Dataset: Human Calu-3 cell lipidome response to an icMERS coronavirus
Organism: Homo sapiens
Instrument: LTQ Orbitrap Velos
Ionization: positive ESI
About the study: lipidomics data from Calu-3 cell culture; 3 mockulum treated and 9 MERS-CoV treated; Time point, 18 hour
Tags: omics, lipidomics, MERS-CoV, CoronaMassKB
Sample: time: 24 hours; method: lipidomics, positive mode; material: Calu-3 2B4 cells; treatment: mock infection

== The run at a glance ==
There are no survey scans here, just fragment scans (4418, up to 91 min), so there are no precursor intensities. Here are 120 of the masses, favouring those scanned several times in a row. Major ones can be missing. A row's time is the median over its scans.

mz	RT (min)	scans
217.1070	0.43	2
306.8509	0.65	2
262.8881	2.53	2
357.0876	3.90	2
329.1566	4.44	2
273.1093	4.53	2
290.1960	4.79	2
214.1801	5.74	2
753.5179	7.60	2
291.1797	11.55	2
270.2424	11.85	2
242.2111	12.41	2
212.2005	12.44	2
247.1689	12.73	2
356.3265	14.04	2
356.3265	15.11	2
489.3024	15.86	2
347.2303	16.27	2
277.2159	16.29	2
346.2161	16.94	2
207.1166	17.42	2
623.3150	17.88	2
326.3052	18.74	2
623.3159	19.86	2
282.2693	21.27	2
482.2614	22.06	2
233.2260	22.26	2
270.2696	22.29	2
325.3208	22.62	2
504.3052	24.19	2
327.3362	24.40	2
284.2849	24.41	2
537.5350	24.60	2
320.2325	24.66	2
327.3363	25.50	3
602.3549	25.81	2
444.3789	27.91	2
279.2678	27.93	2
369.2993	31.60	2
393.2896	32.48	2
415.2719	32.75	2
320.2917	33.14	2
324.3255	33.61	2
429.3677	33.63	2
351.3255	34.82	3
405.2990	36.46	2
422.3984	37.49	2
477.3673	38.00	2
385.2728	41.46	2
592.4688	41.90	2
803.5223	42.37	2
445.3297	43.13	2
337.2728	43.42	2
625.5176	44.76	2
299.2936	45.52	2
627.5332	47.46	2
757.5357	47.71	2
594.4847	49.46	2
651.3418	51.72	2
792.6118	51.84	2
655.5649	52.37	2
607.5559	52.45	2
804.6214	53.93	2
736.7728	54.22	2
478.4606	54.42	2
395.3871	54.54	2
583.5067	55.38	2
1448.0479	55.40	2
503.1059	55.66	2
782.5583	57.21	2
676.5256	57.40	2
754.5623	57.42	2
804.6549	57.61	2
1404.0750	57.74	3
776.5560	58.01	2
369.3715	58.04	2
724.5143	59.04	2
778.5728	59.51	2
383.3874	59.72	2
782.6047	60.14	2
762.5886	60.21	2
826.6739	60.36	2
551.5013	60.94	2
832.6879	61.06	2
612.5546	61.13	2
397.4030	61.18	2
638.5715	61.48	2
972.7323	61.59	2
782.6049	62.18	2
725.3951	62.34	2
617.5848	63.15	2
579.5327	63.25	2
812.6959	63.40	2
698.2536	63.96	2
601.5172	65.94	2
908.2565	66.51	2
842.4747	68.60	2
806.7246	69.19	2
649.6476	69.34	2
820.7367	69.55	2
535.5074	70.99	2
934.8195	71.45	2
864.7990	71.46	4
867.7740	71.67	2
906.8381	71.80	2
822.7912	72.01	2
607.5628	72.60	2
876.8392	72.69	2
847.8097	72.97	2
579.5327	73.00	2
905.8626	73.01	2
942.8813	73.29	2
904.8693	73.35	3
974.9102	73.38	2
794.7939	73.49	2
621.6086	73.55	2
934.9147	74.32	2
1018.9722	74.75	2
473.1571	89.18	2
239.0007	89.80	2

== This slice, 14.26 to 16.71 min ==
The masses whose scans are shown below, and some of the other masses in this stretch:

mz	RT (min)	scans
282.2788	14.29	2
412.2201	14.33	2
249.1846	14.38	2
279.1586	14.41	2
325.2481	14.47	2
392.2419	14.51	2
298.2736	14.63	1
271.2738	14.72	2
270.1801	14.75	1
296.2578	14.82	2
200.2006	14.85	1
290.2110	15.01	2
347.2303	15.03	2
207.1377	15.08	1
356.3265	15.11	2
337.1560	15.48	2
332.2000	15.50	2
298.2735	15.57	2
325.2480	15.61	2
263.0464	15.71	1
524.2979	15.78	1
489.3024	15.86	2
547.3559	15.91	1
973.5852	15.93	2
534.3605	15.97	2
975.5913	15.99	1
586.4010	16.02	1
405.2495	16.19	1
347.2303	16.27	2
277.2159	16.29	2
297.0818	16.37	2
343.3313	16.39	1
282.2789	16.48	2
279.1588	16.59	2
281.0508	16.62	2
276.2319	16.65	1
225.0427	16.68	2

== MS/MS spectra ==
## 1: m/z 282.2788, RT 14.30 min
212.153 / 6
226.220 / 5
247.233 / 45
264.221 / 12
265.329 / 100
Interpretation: Ion formula probably C18H36NO+. Some main peaks are unassigned, so the spectrum may be mixed.

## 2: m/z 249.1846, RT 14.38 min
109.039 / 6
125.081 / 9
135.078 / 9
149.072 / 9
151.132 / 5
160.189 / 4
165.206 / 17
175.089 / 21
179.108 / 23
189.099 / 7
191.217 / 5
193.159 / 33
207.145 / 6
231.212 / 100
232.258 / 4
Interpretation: Ion formula C16H25O2+; adduct and structure open. This scan alone may not settle the call. Some main peaks are unassigned, so the spectrum may be mixed.

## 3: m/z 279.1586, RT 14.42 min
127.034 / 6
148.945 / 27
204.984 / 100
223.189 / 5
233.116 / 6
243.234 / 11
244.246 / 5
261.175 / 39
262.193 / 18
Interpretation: Ion formula C16H23O4+; adduct and structure open. This scan alone may not settle the call. Some main peaks are unassigned, so the spectrum may be mixed.

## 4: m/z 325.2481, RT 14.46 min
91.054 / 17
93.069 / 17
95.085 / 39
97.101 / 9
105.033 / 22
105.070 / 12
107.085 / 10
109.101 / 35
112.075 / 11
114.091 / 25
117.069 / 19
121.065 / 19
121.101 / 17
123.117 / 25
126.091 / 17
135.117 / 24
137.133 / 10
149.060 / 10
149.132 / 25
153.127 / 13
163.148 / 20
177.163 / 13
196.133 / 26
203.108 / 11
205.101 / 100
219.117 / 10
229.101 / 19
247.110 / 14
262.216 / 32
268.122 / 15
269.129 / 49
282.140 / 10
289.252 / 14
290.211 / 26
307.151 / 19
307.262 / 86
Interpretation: Ion formula probably C18H33N2O3+. This scan alone may not settle the call. Confidence 0.75.
Peak formulas, by exact mass: 290.211 C18H28NO2+ (loss of H2O + NH3) | 262.216 C17H28NO+ (loss of CH5NO2) | 196.133 C11H18NO2+ (loss of C7H15NO) | 177.163 C13H21+ (loss of C5H12N2O3) | 163.148 C12H19+ (loss of C6H14N2O3) | 153.127 C10H17O+ (loss of C8H16N2O2) | 149.132 C11H17+ (loss of C7H16N2O3) | 149.060 C9H9O2+ | 137.133 C10H17+ (loss of C8H16N2O3) | 135.117 C10H15+ (loss of C8H18N2O3) | 126.091 C7H12NO+ (loss of C11H21NO2) | 123.117 C9H15+ | 121.101 C9H13+ | 121.065 C8H9O+ | 117.069 C9H9+ | 114.091 C6H12NO+ | 112.075 C6H10NO+ | 109.101 C8H13+ | 107.085 C8H11+ | 105.070 C8H9+ | 105.033 C7H5O+ | 97.101 C7H13+ | 95.085 C7H11+ | 93.069 C7H9+ | 91.054 C7H7+

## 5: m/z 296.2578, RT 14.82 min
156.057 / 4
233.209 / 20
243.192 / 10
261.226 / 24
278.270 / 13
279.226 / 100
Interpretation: Ion formula probably C18H34NO2+. Some main peaks are unassigned, so the spectrum may be mixed.

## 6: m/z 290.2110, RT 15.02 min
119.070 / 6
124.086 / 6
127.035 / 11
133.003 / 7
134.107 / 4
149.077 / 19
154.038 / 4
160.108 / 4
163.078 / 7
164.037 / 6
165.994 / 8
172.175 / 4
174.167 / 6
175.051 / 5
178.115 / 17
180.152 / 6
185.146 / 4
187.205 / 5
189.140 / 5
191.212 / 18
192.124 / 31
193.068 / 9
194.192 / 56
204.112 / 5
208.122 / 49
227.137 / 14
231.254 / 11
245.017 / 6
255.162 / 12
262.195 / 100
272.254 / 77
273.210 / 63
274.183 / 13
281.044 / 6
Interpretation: Ion formula probably C18H28NO2+. This scan alone may not settle the call. Some main peaks are unassigned, so the spectrum may be mixed.

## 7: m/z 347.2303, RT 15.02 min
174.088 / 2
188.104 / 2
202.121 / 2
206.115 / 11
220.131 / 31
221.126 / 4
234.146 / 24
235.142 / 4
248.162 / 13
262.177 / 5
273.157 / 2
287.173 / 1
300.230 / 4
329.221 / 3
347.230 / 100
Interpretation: Ion formula probably C18H32N2NaO3+. Confidence 0.56.
Peak formulas, by exact mass: 347.230 C18H32N2NaO3+ precursor | 329.221 C18H30N2NaO2+ (loss of H2O) | 287.173 C15H24N2NaO2+ (loss of C3H8O) | 273.157 C14H22N2NaO2+ (loss of C4H10O) | 262.177 C14H25NNaO2+ (loss of C4H7NO) | 248.162 C13H23NNaO2+ (loss of C5H9NO) | 235.142 C11H20N2NaO2+ (loss of C7H12O) | 234.146 C12H21NNaO2+ (loss of C6H11NO) | 221.126 C10H18N2NaO2+ (loss of C8H14O) | 220.131 C11H19NNaO2+ (loss of C7H13NO) | 206.115 C10H17NNaO2+ (loss of C8H15NO) | 202.121 C11H17NNaO+ (loss of C7H15NO2) | 188.104 C10H15NNaO+ (loss of C8H17NO2) | 174.088 C9H13NNaO+ (loss of C9H19NO2)

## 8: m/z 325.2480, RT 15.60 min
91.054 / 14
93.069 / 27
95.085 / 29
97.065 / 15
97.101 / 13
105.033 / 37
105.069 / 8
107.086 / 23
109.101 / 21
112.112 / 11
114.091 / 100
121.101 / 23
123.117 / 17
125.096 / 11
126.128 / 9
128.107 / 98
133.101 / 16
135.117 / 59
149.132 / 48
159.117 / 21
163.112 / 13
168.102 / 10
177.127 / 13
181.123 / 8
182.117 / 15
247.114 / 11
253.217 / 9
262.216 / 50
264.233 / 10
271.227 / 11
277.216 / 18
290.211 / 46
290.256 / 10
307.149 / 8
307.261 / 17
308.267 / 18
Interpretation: Ion formula probably C18H33N2O3+. This scan alone may not settle the call. Confidence 0.70.
Peak formulas, by exact mass: 290.211 C18H28NO2+ (loss of H2O + NH3) | 271.227 C16H31O3+ (loss of C2H2N2) | 262.216 C17H28NO+ (loss of CH5NO2) | 253.217 C16H29O2+ (loss of C2H4N2O) | 182.117 C10H16NO2+ (loss of C8H17NO) | 181.123 C11H17O2+ (loss of C7H16N2O) | 177.127 C12H17O+ (loss of C6H16N2O2) | 168.102 C9H14NO2+ (loss of C9H19NO) | 163.112 C11H15O+ (loss of C7H18N2O2) | 159.117 C12H15+ | 149.132 C11H17+ (loss of C7H16N2O3) | 135.117 C10H15+ (loss of C8H18N2O3) | 133.101 C10H13+ (loss of C8H20N2O3) | 128.107 C7H14NO+ (loss of C11H19NO2) | 126.128 C8H16N+ (loss of C10H17NO3) | 125.096 C8H13O+ | 123.117 C9H15+ | 121.101 C9H13+ | 114.091 C6H12NO+ | 112.112 C7H14N+ | 109.101 C8H13+ | 107.086 C8H11+ | 105.069 C8H9+ | 105.033 C7H5O+ | 97.101 C7H13+ | 97.065 C6H9O+ | 95.085 C7H11+ | 93.069 C7H9+ | 91.054 C7H7+

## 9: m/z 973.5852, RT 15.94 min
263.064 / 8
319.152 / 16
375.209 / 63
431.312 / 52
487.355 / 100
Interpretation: Ion formula probably C58H87O8P2+. This scan alone may not settle the call. Confidence 0.82.
Peak formulas, by exact mass: 375.209 C22H32O3P+

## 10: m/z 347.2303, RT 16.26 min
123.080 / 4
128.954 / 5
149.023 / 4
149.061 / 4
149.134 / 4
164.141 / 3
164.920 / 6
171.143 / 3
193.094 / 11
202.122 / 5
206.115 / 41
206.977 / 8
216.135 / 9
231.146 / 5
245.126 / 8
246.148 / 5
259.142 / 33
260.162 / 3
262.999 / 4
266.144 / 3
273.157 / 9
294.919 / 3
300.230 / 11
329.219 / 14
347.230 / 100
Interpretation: Likely formula C18H32N2O3 ([M+Na]+, ion C18H32N2NaO3+). This scan alone may not settle the call. Confidence 0.88.
Peak formulas, by exact mass: 347.230 C18H32N2NaO3+ precursor | 329.219 C18H30N2NaO2+ (loss of H2O) | 273.157 C14H22N2NaO2+ (loss of C4H10O) | 260.162 C14H23NNaO2+ (loss of C4H9NO) | 259.142 C13H20N2NaO2+ (loss of C5H12O) | 246.148 C15H20NO2+ | 245.126 C12H18N2NaO2+ (loss of C6H14O) | 231.146 C12H20N2NaO+ (loss of C6H12O2) | 216.135 C12H19NNaO+ (loss of C6H13NO2) | 206.115 C10H17NNaO2+ (loss of C8H15NO) | 193.094 C8H14N2NaO2+ (loss of C10H18O) | 164.141 C9H19NNa+ (loss of C9H13NO3) | 149.023 C8H5O3+ | 123.080 C8H11O+

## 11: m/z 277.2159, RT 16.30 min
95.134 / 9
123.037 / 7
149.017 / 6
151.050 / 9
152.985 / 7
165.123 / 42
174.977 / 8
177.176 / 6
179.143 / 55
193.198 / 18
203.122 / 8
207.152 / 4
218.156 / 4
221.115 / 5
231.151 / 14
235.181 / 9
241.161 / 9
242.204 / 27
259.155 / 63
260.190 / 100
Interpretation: Ion formula C18H29O2+; adduct and structure open. This scan alone may not settle the call.

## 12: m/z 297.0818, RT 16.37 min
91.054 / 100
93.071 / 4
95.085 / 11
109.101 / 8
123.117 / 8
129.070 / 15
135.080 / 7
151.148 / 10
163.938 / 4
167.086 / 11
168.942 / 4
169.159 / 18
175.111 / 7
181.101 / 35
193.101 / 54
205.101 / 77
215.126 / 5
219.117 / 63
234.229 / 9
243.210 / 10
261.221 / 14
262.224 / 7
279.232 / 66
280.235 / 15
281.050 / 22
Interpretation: Low-mass fragments fit 95.085 C7H11+, 91.054 C7H7+. Possible markers: 91.054 (benzyl or tropylium).

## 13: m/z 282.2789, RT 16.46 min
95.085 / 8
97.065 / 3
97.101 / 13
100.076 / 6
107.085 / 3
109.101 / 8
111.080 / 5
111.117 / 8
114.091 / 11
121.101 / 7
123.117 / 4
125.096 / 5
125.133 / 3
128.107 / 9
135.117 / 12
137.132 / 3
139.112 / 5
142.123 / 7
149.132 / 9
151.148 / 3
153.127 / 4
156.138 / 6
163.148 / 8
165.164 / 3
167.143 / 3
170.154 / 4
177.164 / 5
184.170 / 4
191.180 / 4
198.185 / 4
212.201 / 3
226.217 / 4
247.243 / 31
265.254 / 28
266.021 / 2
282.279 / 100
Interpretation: Ion formula C18H36NO+; adduct and structure open. Confidence 1.00. Likely class: Fatty Acyls.
Peak formulas, by exact mass: 282.279 C18H36NO+ precursor | 265.254 C18H33O+ (loss of NH3) | 226.217 C14H28NO+ (loss of C4H8) | 212.201 C13H26NO+ (loss of C5H10) | 198.185 C12H24NO+ (loss of C6H12) | 184.170 C11H22NO+ (loss of C7H14) | 170.154 C10H20NO+ (loss of C8H16) | 167.143 C11H19O+ (loss of C7H17N) | 165.164 C12H21+ (loss of C6H15NO) | 156.138 C9H18NO+ (loss of C9H18) | 153.127 C10H17O+ (loss of C8H19N) | 151.148 C11H19+ (loss of C7H17NO) | 149.132 C11H17+ | 142.123 C8H16NO+ (loss of C10H20) | 139.112 C9H15O+ (loss of C9H21N) | 137.132 C10H17+ (loss of C8H19NO) | 135.117 C10H15+ | 128.107 C7H14NO+ (loss of C11H22) | 125.133 C9H17+ (loss of C9H19NO) | 125.096 C8H13O+ (loss of C10H23N) | 123.117 C9H15+ (loss of C9H21NO) | 121.101 C9H13+ | 114.091 C6H12NO+ (loss of C12H24) | 111.117 C8H15+ (loss of C10H21NO) | 111.080 C7H11O+ (loss of C11H25N) | 109.101 C8H13+ (loss of C10H23NO) | 107.085 C8H11+ | 100.076 C5H10NO+ (loss of C13H26) | 97.101 C7H13+ (loss of C11H23NO) | 97.065 C6H9O+ (loss of C12H27N) | 95.085 C7H11+ (loss of C11H25NO)

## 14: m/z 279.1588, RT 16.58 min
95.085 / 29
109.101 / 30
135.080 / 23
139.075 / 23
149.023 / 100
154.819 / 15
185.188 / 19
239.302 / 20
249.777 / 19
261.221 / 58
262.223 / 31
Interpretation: Likely formula C16H22O4 ([M+H]+, ion C16H23O4+). Confidence 0.70. Likely class: Benzene and substituted derivatives.
Possible structures for C16H22O4 [M+H]+ (probability): Octyl hydrogen phthalate, CCCCCCCCOC(=O)c1ccccc1C(=O)O, p=0.15 | Diisobutyl phthalate, CC(C)COC(=O)c1ccccc1C(=O)OCC(C)C, p=0.04 | Dibutyl phthalate, CCCCOC(=O)c1ccccc1C(=O)OCCCC, p=0.03 | something else, p=0.78
Peak formulas, by exact mass: 149.023 C8H5O3+ (loss of C8H18O) | 139.075 C8H11O2+ (loss of C8H12O2) | 135.080 C9H11O+ (loss of C7H12O3) | 109.101 C8H13+ (loss of C8H10O4) | 95.085 C7H11+ (loss of C9H12O4)

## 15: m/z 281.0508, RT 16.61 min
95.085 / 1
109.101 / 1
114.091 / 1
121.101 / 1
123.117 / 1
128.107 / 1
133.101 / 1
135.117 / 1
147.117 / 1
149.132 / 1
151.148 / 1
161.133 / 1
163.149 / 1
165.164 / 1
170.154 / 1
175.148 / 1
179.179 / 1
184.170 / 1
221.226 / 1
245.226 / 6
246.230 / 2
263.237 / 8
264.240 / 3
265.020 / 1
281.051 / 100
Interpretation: Unknown.

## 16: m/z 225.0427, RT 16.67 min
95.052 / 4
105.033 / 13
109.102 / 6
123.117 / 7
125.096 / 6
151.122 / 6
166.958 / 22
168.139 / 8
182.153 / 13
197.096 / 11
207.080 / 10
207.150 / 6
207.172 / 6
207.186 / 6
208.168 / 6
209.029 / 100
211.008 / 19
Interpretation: Unknown.

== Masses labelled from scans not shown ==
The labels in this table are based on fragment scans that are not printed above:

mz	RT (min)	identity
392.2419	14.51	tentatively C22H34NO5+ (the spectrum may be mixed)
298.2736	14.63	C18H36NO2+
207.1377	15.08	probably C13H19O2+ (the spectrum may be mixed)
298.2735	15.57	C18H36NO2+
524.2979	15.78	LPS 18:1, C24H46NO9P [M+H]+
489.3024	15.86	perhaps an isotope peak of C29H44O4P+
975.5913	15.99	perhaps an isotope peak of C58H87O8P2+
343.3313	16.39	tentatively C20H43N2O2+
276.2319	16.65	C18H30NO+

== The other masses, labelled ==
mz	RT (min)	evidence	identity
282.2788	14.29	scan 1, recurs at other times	tentatively C18H36NO+ (the spectrum may be mixed) (perhaps background, or a peak's tail)
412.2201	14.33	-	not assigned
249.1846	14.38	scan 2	probably C16H25O2+ (the spectrum may be mixed)
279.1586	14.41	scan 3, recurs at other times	probably C16H23O4+ (the spectrum may be mixed) (perhaps background, or a peak's tail)
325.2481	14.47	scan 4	tentatively C18H33N2O3+
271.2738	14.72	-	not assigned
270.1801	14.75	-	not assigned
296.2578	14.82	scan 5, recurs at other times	tentatively C18H34NO2+ (the spectrum may be mixed) (perhaps background, or a peak's tail)
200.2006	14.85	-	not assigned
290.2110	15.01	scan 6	tentatively C18H28NO2+ (the spectrum may be mixed)
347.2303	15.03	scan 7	tentatively C18H32N2NaO3+
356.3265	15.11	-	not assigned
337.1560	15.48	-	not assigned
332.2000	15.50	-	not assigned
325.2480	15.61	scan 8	tentatively C18H33N2O3+
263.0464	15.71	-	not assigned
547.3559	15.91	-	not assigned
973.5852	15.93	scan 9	tentatively C58H87O8P2+
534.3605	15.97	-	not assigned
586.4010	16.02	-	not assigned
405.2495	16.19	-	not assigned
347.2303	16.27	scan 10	probably C18H32N2O3 [M+Na]+
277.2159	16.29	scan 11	probably C18H29O2+
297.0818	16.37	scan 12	not assigned
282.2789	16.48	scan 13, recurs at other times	C18H36NO+ (perhaps background, or a peak's tail)
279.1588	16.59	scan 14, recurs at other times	probably C16H22O4 [M+H]+ (perhaps background, or a peak's tail)
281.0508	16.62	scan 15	not assigned
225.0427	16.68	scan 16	not assigned